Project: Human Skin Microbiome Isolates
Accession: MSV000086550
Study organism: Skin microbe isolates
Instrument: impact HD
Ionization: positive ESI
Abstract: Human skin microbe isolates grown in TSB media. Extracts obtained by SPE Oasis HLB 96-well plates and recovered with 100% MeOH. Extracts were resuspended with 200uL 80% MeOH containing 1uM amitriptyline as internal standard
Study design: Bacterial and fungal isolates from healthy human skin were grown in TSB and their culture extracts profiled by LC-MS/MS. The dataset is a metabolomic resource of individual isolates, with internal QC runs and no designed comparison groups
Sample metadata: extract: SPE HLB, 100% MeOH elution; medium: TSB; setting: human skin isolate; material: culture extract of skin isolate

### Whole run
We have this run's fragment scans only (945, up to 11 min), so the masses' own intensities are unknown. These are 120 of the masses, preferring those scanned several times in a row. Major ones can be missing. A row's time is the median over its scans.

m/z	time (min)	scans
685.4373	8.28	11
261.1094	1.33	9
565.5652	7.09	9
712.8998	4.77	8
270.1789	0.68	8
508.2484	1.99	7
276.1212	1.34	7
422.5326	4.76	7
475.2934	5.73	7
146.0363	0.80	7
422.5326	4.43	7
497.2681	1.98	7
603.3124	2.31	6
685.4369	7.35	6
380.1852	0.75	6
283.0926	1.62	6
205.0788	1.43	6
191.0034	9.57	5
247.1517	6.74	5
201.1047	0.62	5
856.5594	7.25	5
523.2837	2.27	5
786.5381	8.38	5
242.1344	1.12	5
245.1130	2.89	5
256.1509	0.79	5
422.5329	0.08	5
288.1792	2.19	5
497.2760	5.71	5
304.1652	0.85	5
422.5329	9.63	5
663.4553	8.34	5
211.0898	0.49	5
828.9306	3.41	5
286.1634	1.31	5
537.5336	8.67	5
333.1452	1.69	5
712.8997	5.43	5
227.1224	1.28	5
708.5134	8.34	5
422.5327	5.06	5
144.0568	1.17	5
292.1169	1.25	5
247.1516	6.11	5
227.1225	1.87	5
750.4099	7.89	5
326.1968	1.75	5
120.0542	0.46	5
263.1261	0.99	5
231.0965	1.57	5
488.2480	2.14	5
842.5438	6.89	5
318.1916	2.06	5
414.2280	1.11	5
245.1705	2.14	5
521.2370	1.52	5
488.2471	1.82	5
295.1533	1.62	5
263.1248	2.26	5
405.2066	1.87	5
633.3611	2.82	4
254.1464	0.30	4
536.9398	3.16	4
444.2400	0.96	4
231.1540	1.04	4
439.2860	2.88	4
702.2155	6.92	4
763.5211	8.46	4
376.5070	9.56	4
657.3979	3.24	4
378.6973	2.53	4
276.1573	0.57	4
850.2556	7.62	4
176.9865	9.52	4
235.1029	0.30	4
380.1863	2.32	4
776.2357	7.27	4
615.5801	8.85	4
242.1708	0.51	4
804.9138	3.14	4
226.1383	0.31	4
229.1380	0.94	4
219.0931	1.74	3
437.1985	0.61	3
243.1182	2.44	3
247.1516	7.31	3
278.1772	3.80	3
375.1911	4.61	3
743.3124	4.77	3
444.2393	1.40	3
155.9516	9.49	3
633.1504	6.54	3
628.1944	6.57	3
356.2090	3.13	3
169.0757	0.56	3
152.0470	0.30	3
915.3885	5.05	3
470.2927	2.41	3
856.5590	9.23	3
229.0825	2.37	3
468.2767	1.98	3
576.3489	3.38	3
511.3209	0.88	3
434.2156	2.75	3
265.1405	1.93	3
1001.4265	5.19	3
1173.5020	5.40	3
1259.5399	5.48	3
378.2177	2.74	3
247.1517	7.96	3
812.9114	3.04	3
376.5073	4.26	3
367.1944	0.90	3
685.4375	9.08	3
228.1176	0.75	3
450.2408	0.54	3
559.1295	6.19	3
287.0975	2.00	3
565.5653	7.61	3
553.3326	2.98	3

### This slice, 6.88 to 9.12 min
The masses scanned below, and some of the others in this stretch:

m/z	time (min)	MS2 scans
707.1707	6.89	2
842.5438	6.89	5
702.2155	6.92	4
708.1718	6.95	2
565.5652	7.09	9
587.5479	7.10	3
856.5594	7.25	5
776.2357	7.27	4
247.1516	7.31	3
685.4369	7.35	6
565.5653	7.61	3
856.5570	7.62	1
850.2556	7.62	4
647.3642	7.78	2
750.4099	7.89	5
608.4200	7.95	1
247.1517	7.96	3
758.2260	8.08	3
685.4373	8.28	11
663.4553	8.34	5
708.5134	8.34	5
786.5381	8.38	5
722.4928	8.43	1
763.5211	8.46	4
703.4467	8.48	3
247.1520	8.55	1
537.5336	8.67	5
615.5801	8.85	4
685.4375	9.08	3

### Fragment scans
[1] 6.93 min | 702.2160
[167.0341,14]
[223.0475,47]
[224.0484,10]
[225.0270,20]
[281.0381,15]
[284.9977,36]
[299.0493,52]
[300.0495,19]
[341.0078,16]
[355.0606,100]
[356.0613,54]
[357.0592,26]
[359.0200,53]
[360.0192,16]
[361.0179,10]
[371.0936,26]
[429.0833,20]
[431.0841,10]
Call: Ranked ion formulas (unconfirmed): C33H40N3O10S2+, score 0.14. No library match.

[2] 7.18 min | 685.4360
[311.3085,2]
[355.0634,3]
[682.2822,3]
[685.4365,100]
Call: Best ion formula, uncertain: C37H67O7P2+. A better scan would help confirm this.

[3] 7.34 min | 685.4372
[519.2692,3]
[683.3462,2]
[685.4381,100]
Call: Best ion formula, uncertain: C37H67O7P2+. A better scan would help confirm this.

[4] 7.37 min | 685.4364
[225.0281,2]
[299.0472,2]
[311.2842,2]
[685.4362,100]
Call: Best ion formula, uncertain: C37H67O7P2+. A better scan would help confirm this.

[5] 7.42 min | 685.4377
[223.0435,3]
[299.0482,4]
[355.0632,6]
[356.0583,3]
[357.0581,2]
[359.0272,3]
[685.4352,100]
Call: Best ion formula, uncertain: C37H67O7P2+. A better scan would help confirm this.

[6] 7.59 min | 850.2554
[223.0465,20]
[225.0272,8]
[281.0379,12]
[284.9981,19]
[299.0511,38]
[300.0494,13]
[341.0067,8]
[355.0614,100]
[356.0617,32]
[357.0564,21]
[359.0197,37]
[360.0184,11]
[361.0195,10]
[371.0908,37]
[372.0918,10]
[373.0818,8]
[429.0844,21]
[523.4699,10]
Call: Best ion formula, uncertain: C42H44NO18+. This ion alone may not settle the call.

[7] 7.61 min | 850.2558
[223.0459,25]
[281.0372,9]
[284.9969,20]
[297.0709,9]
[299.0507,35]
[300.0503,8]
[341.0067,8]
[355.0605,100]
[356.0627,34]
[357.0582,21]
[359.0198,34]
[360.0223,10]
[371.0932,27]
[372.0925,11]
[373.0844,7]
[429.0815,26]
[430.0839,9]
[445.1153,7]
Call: Best ion formula, uncertain: C42H44NO18+. This ion alone may not settle the call. Confidence 0.82.
Fragment ions: 284.9969 = C6H7NO12+•; 300.0503 = C15H10NO6+; 372.0925 = C15H18NO10+; 429.0815 = C21H17O10+

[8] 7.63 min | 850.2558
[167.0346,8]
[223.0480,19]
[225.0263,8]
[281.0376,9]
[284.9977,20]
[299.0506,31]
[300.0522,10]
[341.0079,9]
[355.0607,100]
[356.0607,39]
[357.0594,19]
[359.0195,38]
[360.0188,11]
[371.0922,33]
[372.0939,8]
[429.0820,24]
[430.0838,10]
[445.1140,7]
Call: Best ion formula, uncertain: C42H44NO18+. This ion alone may not settle the call. Confidence 0.78.
Fragment ions: 167.0346 = C8H7O4+; 223.0480 = C10H9NO5+•; 356.0607 = C14H14NO10+; 357.0594 = C18H13O8+; 360.0188 = C12H10NO12+; 371.0922 = C23H15O5+; 429.0820 = C21H17O10+; 445.1140 = C22H21O10+

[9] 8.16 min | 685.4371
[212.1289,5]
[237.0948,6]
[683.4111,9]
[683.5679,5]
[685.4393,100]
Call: The ion is C42H63NaO4P+. This ion alone may not settle the call.

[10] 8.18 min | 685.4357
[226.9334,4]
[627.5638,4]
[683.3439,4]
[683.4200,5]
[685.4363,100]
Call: The ion is C42H63NaO4P+. This ion alone may not settle the call.

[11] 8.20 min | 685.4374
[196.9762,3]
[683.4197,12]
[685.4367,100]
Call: The ion is C42H63NaO4P+. This ion alone may not settle the call.

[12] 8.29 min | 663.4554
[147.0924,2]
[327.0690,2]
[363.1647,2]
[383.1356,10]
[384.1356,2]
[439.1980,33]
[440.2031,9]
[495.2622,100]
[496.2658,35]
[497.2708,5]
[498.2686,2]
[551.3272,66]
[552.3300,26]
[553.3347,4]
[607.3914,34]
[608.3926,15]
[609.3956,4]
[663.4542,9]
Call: The ion is C42H64O4P+. A better scan would help confirm this.

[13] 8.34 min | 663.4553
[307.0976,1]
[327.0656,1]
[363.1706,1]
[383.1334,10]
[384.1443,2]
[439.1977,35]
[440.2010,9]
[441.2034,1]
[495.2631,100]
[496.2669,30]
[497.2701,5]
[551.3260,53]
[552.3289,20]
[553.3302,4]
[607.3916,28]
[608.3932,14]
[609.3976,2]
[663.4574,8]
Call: The ion is C42H64O4P+. A better scan would help confirm this.

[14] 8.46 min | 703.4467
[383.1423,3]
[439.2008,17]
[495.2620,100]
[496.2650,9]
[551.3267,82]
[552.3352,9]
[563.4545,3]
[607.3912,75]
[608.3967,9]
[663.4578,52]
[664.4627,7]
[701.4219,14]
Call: Best ion formula, uncertain: C42H65NaO5P+. Confidence 0.87.
Fragment ions: 439.2008 = C24H33NaO4P+; 495.2620 = C28H41NaO4P+; 607.3912 = C38H56O4P+ (C4H9NaO lost)

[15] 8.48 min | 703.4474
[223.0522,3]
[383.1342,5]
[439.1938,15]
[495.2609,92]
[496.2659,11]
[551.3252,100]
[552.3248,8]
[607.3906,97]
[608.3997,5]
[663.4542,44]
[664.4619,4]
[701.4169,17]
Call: Best ion formula, uncertain: C42H65NaO5P+. Confidence 0.87.
Fragment ions: 551.3252 = C32H49NaO4P+; 663.4542 = C42H64O4P+ (HNaO lost)

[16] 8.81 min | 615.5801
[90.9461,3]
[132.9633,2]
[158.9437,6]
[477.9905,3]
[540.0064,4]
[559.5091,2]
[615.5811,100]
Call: Likely inorganic or metal-containing ion. Confidence 0.80.

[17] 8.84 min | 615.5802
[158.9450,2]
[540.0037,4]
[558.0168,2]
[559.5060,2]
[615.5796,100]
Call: Best ion formula, uncertain: C38H76N2NaO2+. A better scan would help confirm this.

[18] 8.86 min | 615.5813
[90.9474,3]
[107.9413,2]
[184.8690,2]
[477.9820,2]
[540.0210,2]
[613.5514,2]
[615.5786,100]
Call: Likely inorganic or metal-containing ion. Confidence 0.65.

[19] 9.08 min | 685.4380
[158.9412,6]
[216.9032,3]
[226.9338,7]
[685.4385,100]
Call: Best ion formula, uncertain: C42H63NaO4P+. This ion alone may not settle the call.

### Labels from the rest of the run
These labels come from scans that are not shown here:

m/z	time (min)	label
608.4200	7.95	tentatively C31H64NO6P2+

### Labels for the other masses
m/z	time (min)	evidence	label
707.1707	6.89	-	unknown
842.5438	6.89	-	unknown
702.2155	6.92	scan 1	unknown
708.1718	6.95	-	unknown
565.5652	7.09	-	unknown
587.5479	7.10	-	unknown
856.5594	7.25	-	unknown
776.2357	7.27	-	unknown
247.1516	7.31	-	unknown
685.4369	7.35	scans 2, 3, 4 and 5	tentatively C37H67O7P2+
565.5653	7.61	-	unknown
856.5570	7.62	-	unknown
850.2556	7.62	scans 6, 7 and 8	tentatively C42H44NO18+
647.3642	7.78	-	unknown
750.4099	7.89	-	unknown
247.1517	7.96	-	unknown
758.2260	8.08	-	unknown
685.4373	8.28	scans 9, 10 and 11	probably C42H63NaO4P+
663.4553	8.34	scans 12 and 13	probably C42H64O4P+
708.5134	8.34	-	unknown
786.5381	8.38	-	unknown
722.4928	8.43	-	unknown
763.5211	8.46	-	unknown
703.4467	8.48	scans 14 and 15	tentatively C42H65NaO5P+
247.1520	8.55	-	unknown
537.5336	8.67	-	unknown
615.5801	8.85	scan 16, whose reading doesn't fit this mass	unknown
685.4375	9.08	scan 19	tentatively C42H63NaO4P+